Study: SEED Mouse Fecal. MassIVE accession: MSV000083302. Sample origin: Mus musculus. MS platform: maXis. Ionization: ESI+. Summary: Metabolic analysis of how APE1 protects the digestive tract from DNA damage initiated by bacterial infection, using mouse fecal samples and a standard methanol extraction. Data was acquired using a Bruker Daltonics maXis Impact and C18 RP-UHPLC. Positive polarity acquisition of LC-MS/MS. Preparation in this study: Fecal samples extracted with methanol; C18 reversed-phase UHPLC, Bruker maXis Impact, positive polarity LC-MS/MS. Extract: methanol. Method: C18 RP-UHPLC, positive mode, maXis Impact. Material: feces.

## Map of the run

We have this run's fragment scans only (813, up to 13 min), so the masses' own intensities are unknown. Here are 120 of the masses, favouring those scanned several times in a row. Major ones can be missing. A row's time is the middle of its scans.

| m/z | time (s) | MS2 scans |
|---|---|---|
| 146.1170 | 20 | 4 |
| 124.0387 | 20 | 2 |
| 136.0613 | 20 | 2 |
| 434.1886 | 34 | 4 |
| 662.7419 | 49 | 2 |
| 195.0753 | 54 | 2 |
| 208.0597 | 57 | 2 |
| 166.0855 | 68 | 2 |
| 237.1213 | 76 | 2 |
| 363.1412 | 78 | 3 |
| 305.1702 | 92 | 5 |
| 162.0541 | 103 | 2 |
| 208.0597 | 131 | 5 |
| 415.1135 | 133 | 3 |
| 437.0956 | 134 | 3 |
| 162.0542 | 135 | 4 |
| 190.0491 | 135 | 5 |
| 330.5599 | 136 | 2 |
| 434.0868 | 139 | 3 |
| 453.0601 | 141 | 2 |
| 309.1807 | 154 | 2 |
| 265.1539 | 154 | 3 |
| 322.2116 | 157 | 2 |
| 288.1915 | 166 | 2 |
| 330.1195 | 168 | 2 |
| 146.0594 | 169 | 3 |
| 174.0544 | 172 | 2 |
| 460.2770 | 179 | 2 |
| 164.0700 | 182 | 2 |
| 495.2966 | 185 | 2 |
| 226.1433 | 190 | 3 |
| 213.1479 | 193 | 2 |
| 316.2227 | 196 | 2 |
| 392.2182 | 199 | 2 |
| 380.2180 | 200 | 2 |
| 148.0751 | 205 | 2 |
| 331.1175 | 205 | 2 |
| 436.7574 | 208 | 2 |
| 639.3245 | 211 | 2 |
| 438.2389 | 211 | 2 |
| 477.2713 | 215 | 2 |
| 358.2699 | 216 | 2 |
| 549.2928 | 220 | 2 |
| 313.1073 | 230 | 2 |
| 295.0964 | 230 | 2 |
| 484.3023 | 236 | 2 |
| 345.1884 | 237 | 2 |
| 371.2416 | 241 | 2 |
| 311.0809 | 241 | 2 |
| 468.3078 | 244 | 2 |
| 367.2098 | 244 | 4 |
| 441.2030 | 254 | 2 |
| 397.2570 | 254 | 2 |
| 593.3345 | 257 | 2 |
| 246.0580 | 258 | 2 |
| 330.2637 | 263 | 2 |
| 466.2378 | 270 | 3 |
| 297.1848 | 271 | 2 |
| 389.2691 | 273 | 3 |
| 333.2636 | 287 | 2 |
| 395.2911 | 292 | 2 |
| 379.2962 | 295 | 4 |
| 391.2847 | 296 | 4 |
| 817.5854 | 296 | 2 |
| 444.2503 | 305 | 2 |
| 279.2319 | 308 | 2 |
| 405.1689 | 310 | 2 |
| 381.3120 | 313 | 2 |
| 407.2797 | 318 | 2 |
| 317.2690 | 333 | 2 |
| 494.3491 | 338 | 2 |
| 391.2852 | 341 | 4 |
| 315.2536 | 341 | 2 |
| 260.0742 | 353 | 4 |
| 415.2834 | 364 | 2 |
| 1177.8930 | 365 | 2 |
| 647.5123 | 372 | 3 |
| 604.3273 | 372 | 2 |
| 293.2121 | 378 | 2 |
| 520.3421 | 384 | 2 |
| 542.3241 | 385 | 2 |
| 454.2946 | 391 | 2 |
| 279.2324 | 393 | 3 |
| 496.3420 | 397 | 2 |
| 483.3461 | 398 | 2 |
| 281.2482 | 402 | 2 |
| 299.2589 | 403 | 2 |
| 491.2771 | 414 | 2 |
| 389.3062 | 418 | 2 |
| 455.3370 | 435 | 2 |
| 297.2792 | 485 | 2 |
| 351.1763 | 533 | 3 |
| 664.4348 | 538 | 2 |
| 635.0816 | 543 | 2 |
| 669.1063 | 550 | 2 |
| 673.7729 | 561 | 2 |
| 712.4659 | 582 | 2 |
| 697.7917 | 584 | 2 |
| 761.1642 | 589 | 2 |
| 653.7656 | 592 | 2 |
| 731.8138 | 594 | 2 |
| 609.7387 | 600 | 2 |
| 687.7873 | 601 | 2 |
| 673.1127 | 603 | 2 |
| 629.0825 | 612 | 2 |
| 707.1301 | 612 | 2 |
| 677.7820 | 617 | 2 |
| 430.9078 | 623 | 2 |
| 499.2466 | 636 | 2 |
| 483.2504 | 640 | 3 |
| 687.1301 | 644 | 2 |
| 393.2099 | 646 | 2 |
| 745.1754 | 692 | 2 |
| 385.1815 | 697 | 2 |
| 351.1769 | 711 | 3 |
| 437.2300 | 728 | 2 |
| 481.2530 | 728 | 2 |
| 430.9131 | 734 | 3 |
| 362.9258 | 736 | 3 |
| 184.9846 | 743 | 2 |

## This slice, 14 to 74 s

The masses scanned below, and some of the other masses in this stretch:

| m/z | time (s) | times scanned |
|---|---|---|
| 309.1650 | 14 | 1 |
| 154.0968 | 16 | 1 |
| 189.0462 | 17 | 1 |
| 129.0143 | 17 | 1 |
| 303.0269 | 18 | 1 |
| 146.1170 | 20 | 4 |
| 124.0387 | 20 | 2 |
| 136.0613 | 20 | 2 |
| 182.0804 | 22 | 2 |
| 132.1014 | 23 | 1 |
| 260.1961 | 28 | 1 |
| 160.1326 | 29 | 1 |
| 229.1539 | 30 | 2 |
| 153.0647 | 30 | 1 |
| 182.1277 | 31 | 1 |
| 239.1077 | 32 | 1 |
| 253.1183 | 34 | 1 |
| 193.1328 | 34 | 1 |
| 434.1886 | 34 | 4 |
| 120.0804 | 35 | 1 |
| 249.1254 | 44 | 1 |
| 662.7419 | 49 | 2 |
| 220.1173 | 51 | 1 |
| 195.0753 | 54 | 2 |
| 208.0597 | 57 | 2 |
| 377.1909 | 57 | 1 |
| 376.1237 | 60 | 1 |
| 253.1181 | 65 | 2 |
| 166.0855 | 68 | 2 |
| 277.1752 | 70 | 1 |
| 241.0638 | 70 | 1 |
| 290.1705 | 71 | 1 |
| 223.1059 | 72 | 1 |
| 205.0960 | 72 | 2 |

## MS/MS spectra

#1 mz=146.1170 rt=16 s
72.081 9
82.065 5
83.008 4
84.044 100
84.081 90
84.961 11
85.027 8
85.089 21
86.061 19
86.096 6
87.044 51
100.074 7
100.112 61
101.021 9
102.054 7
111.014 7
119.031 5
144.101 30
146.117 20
Ion formula C7H16NO2+; adduct and structure open. Likely class: Carboxylic acids and derivatives.
Peaks:
- m/z 72.081 C4H10N+
- m/z 82.065 C5H8N+
- m/z 84.044 C4H6NO+
- m/z 84.081 C5H10N+
- m/z 86.061 C4H8NO+
- m/z 86.096 C5H12N+
- m/z 87.044 C4H7O2+
- m/z 100.074 C5H10NO+
- m/z 100.112 C6H14N+
- m/z 102.054 C4H8NO2+
- m/z 146.117 precursor

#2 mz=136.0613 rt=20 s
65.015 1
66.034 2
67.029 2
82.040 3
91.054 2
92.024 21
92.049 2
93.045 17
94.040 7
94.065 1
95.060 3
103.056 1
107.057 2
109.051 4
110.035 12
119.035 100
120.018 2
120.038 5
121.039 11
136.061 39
Level 3: C5H5N5 | [M+H]+ | Adenine or isomer | Nc1ncnc2[nH]cnc12. Compound class: Imidazopyrimidines.
Peaks:
- m/z 67.029 C3H3N2+
- m/z 82.040 C3H4N3+
- m/z 92.024 C4H2N3+
- m/z 94.040 C4H4N3+
- m/z 109.051 C4H5N4+
- m/z 119.035 C5H3N4+
- m/z 136.061 precursor

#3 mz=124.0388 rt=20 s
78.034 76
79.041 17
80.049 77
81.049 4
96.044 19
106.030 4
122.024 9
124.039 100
nicotinic acid, C6H5NO2, [M+H]+, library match (level 2). SMILES O=C(O)c1cccnc1. Belongs to Pyridines and derivatives.
Peaks:
- m/z 78.034 C5H4N+
- m/z 80.049 C5H6N+
- m/z 96.044 C5H6NO+
- m/z 106.030 C6H4NO+
- m/z 124.039 precursor

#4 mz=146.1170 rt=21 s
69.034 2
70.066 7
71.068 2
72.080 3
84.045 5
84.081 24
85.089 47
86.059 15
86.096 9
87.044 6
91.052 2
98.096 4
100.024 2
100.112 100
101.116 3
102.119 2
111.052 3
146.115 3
Ion formula C7H16NO2+; adduct and structure open. Likely class: Carboxylic acids and derivatives.
Peaks:
- m/z 70.066 C4H8N+
- m/z 84.045 C4H6NO+
- m/z 84.081 C5H10N+
- m/z 86.059 C4H8NO+
- m/z 86.096 C5H12N+
- m/z 87.044 C4H7O2+
- m/z 98.096 C6H12N+
- m/z 100.112 C6H14N+

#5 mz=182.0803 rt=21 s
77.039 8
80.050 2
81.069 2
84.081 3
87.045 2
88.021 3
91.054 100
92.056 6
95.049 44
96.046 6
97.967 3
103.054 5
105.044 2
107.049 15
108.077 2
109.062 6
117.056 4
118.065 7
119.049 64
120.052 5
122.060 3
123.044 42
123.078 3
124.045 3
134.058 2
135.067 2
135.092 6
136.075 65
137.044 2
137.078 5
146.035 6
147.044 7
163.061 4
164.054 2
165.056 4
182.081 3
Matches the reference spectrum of Tyrosine. Formula C9H11NO3, ion [M+H]+, structure NC(Cc1ccc(O)cc1)C(=O)O. Isomers are not excluded. (Organic acids and derivatives > Carboxylic acids and derivatives).
Peaks:
- m/z 77.039 C6H5+ phenyl
- m/z 81.069 C6H9+
- m/z 91.054 C7H7+ benzyl/tropylium
- m/z 95.049 C6H7O+ (piece *c1ccc(O)cc1)
- m/z 103.054 C8H7+
- m/z 107.049 C7H7O+ hydroxybenzyl
- m/z 118.065 C8H8N+
- m/z 119.049 C8H7O+
- m/z 123.044 C7H7O2+
- m/z 136.075 C8H10NO+ tyrosine immonium
- m/z 147.044 C9H7O2+
- m/z 182.081 precursor

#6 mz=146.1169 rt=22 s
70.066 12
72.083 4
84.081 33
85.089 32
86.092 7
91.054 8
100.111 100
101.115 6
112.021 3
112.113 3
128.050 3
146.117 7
Ion formula C7H16NO2+; adduct and structure open. Likely class: Carboxylic acids and derivatives.
Peaks:
- m/z 70.066 C4H8N+
- m/z 84.081 C5H10N+
- m/z 100.111 C6H14N+
- m/z 146.117 precursor

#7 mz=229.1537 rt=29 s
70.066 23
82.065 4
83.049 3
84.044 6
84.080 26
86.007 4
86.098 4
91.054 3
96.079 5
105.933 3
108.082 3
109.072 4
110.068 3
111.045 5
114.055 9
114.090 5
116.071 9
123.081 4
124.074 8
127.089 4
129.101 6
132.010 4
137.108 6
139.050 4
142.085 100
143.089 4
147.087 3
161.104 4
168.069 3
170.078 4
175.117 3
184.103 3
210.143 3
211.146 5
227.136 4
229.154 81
Tentatively Tmap, CC(C(=O)N1CCCC1C(=O)[O-])[N+](C)(C)C (C11H21N2O3, [M]+). Likely class: Carboxylic acids and derivatives. A better scan would help confirm this.
Structure candidates for C11H20N2O3 [M]+, most likely first:
- Tmap, CC(C(=O)N1CCCC1C(=O)[O-])[N+](C)(C)C: 63%
- other: 37%
Peaks:
- m/z 70.066 C4H8N+
- m/z 84.044 C4H6NO+
- m/z 84.080 C5H10N+
- m/z 111.045 C6H7O2+
- m/z 114.055 C5H8NO2+
- m/z 114.090 C6H12NO+
- m/z 116.071 C5H10NO2+
- m/z 123.081 C8H11O+
- m/z 124.074 C7H10NO+
- m/z 129.101 C6H13N2O+
- m/z 137.108 C8H13N2+
- m/z 142.085 C7H12NO2+
- m/z 229.154 precursor

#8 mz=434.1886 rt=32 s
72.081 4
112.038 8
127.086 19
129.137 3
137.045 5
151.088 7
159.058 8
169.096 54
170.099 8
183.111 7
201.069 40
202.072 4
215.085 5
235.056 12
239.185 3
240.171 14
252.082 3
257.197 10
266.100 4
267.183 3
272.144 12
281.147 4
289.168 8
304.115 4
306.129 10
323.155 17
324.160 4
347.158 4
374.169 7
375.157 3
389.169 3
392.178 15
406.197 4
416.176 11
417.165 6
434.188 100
Ion C17H32N5O4S2+, likely [M+H]+ of C17H31N5O4S2; structure open. A better scan would help confirm this.
Peaks:
- m/z 72.081 C4H10N+
- m/z 127.086 C6H11N2O+
- m/z 129.137 C7H17N2+
- m/z 151.088 C8H11N2O+
- m/z 159.058 C6H11N2OS+
- m/z 169.096 C8H13N2O2+
- m/z 240.171 C12H22N3O2+
- m/z 257.197 C12H25N4O2+
- m/z 266.100 C9H20N3O2S2+
- m/z 272.144 C12H22N3O2S+
- m/z 304.115 C12H22N3O2S2+
- m/z 347.158 C14H27N4O2S2+
- m/z 374.169 C15H28N5O2S2+
- m/z 389.169 C16H29N4O3S2+
- m/z 392.178 C15H30N5O3S2+
- m/z 406.197 C16H32N5O3S2+
- m/z 416.176 C17H30N5O3S2+
- m/z 417.165 C17H29N4O4S2+
- m/z 434.188 precursor

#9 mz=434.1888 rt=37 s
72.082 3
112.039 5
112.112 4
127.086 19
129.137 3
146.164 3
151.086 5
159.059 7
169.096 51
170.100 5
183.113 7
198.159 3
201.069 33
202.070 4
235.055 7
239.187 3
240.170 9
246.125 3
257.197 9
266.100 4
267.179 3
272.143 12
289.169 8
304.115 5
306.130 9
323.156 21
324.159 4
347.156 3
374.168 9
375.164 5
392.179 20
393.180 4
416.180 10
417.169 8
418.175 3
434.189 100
Ion C17H32N5O4S2+, likely [M+H]+ of C17H31N5O4S2; structure open. Likely class: Carboxylic acids and derivatives.
Peaks:
- m/z 72.082 C4H10N+
- m/z 112.039 C5H6NO2+
- m/z 112.112 C7H14N+
- m/z 127.086 C6H11N2O+
- m/z 129.137 C7H17N2+
- m/z 146.164 C7H20N3+
- m/z 151.086 C8H11N2O+
- m/z 159.059 C6H11N2OS+
- m/z 169.096 C8H13N2O2+
- m/z 183.113 C9H15N2O2+
- m/z 198.159 C10H20N3O+
- m/z 239.187 C12H23N4O+
- m/z 240.170 C12H22N3O2+
- m/z 246.125 C10H20N3O2S+
- m/z 257.197 C12H25N4O2+
- m/z 266.100 C9H20N3O2S2+
- m/z 272.143 C12H22N3O2S+
- m/z 289.169 C12H25N4O2S+
- m/z 304.115 C12H22N3O2S2+
- m/z 374.168 C15H28N5O2S2+
- m/z 392.179 C15H30N5O3S2+
- m/z 416.180 C17H30N5O3S2+
- m/z 434.189 precursor

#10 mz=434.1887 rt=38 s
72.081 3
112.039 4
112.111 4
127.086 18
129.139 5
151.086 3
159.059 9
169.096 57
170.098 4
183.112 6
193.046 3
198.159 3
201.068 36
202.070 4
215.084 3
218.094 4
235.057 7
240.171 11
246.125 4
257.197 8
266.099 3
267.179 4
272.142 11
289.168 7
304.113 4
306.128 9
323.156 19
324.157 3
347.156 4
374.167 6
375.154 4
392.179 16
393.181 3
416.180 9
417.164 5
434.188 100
Ion C17H32N5O4S2+, likely [M+H]+ of C17H31N5O4S2; structure open. Likely class: Carboxylic acids and derivatives.
Peaks:
- m/z 72.081 C4H10N+
- m/z 112.039 C5H6NO2+
- m/z 112.111 C7H14N+
- m/z 127.086 C6H11N2O+
- m/z 129.139 C7H17N2+
- m/z 151.086 C8H11N2O+
- m/z 159.059 C6H11N2OS+
- m/z 169.096 C8H13N2O2+
- m/z 183.112 C9H15N2O2+
- m/z 193.046 C6H13N2OS2+
- m/z 198.159 C10H20N3O+
- m/z 240.171 C12H22N3O2+
- m/z 257.197 C12H25N4O2+
- m/z 266.099 C9H20N3O2S2+
- m/z 272.142 C12H22N3O2S+
- m/z 374.167 C15H28N5O2S2+
- m/z 375.154 C15H27N4O3S2+
- m/z 392.179 C15H30N5O3S2+
- m/z 416.180 C17H30N5O3S2+
- m/z 417.164 C17H29N4O4S2+
- m/z 434.188 precursor

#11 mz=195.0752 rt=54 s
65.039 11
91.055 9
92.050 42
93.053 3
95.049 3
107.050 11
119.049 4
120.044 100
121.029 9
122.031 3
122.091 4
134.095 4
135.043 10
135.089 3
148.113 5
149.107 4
[M+H]+ of C9H10N2O3, probably 4-Aminohippuric acid, Nc1ccc(C(=O)NCC(=O)O)cc1. Likely class: Benzene and substituted derivatives.
Structure candidates for C9H10N2O3 [M+H]+, most likely first:
- 4-Aminohippuric acid, Nc1ccc(C(=O)NCC(=O)O)cc1: 81%
- other: 19%
Peaks:
- m/z 65.039 C5H5+
- m/z 91.055 C7H7+
- m/z 92.050 C6H6N+ (piece *c1ccc(N)cc1)
- m/z 107.050 C7H7O+
- m/z 120.044 C7H6NO+ (piece *C(=O)c1ccc(N)cc1)
- m/z 121.029 C7H5O2+
- m/z 135.043 C8H7O2+

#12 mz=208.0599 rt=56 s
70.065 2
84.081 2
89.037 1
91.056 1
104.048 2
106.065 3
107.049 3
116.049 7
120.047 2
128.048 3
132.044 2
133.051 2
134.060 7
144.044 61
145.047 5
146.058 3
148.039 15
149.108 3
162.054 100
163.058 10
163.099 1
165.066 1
Ion C10H10NO4+, likely [M+H]+ of C10H9NO4; structure open. Likely class: Indoles and derivatives.
Structure candidates for C10H9NO4 [M+H]+, most likely first:
- 2-(7-hydroxy-2-oxo-1,3-dihydroindol-3-yl)acetic acid, O=C(O)CC1C(=O)Nc2c(O)cccc21: 14%
- 2-(6-hydroxy-2-oxo-1,3-dihydroindol-3-yl)acetic acid, O=C(O)CC1C(=O)Nc2cc(O)ccc21: 5%
- 2-(5-hydroxy-2-oxo-1,3-dihydroindol-3-yl)acetic acid, O=C(O)CC1C(=O)Nc2ccc(O)cc21 (in silico): 3%
- other: 78%
Peaks:
- m/z 116.049 C8H6N+
- m/z 134.060 C8H8NO+
- m/z 144.044 C9H6NO+
- m/z 148.039 C8H6NO2+
- m/z 162.054 C9H8NO2+

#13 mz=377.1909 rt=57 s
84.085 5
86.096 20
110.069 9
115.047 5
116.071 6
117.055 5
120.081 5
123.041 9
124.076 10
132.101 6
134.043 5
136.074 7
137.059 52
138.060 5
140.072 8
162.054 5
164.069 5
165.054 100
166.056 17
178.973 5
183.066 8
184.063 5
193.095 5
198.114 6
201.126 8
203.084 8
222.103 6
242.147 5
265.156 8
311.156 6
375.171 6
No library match. No formula scored well. Small ions: 116.071 C5H10NO2+, 86.096 C5H12N+.

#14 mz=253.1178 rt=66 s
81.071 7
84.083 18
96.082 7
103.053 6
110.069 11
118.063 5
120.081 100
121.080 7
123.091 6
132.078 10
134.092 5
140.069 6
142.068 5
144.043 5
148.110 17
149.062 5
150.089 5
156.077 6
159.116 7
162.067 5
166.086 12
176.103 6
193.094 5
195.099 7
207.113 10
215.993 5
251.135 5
[M+H]+ of C12H16N2O4; a weak lead is Ser-phe, NC(CO)C(=O)NC(Cc1ccccc1)C(=O)O or something close to it. Likely class: Carboxylic acids and derivatives.
Structure candidates for C12H16N2O4 [M+H]+, most likely first:
- Ser-phe, NC(CO)C(=O)NC(Cc1ccccc1)C(=O)O: 36%
- H-Phe-Ser-OH, NC(Cc1ccccc1)C(=O)NC(CO)C(=O)O: 3%
- other: 61%
Peaks:
- m/z 81.071 C6H9+
- m/z 96.082 C6H10N+
- m/z 103.053 C8H7+
- m/z 120.081 C8H10N+
- m/z 123.091 C7H11N2+
- m/z 140.069 C7H10NO2+
- m/z 144.043 C9H6NO+
- m/z 148.110 C10H14N+
- m/z 166.086 C9H12NO2+
- m/z 207.113 C11H15N2O2+

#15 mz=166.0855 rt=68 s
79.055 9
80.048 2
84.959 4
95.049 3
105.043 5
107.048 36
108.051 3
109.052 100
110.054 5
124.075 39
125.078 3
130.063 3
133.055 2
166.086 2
Ion C9H12NO2+, likely [M+H]+ of C9H11NO2; structure open.
Structure candidates for C9H11NO2 [M+H]+, most likely first:
- N-(4-hydroxy-2-methylphenyl)acetamide, CC(=O)Nc1ccc(O)cc1C: 21%
- other: 79%
Peaks:
- m/z 79.055 C6H7+
- m/z 107.048 C7H7O+
- m/z 124.075 C7H10NO+
- m/z 166.086 precursor

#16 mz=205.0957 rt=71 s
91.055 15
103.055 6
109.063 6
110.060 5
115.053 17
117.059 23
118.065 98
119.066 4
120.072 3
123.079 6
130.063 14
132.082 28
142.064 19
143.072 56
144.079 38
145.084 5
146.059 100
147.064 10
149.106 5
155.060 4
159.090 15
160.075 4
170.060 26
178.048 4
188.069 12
[M+H]+, C11H12N2O2, NC(Cc1c[nH]c2ccccc12)C(=O)O, Tryptophan [level 2]. (Indoles and derivatives).
Peaks:
- m/z 91.055 C7H7+
- m/z 115.053 C9H7+
- m/z 118.065 C8H8N+ (piece *c1c[nH]c2ccccc12)
- m/z 132.082 C9H10N+ (piece *Cc1c[nH]c2ccccc12)
- m/z 142.064 C10H8N+
- m/z 144.079 C10H10N+
- m/z 146.059 C9H8NO+
- m/z 159.090 C10H11N2+ tryptophan immonium
- m/z 170.060 C11H8NO+
- m/z 188.069 C11H10NO2+

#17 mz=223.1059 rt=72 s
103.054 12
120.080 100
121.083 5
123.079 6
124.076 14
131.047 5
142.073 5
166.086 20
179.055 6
Likely Glycyl-phenylalanine, NCC(=O)NC(Cc1ccccc1)C(=O)O or a close isomer (C11H14N2O3, [M+H]+). Likely class: Carboxylic acids and derivatives.
Peaks:
- m/z 103.054 C8H7+
- m/z 120.080 C8H10N+
- m/z 123.079 C8H11O+
- m/z 124.076 C7H10NO+
- m/z 166.086 C9H12NO2+

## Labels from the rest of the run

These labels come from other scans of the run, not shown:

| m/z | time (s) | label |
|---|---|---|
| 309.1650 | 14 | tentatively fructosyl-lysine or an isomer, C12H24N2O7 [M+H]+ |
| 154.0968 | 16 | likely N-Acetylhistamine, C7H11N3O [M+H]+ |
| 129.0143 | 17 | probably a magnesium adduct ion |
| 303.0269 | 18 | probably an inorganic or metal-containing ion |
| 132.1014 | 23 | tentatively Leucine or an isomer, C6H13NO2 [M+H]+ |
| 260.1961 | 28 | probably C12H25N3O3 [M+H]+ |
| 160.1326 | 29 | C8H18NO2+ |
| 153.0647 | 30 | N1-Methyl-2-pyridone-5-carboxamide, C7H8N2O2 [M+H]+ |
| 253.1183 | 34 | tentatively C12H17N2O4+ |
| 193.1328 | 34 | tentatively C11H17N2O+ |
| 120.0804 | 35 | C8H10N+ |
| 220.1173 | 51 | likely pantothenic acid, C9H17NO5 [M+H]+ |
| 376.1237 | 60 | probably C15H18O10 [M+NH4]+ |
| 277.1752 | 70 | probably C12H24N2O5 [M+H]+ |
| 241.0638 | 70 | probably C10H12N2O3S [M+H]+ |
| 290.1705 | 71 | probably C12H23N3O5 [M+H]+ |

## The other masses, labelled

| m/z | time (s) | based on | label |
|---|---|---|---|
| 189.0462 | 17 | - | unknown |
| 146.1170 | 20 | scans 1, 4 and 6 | C7H16NO2+ |
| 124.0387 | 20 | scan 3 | putatively nicotinic acid, C6H5NO2 [M+H]+ |
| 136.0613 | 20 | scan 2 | tentatively Adenine or an isomer, C5H5N5 [M+H]+ |
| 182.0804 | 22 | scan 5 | putatively Tyrosine, C9H11NO3 [M+H]+ |
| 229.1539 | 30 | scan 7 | tentatively Tmap, C11H21N2O3 [M]+ |
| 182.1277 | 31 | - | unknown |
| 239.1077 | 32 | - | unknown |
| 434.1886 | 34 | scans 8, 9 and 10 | probably C17H31N5O4S2 [M+H]+ |
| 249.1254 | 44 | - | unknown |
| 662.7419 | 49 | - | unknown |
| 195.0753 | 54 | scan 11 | likely 4-Aminohippuric acid, C9H10N2O3 [M+H]+ |
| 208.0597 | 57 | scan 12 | probably C10H9NO4 [M+H]+ |
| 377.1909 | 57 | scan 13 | unknown |
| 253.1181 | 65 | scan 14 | tentatively Ser-phe or an isomer, C12H16N2O4 [M+H]+ |
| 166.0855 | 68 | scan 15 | probably C9H11NO2 [M+H]+ |
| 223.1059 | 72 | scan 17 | likely Glycyl-phenylalanine or an isomer, C11H14N2O3 [M+H]+ |
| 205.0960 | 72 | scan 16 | putatively Tryptophan, C11H12N2O2 [M+H]+ |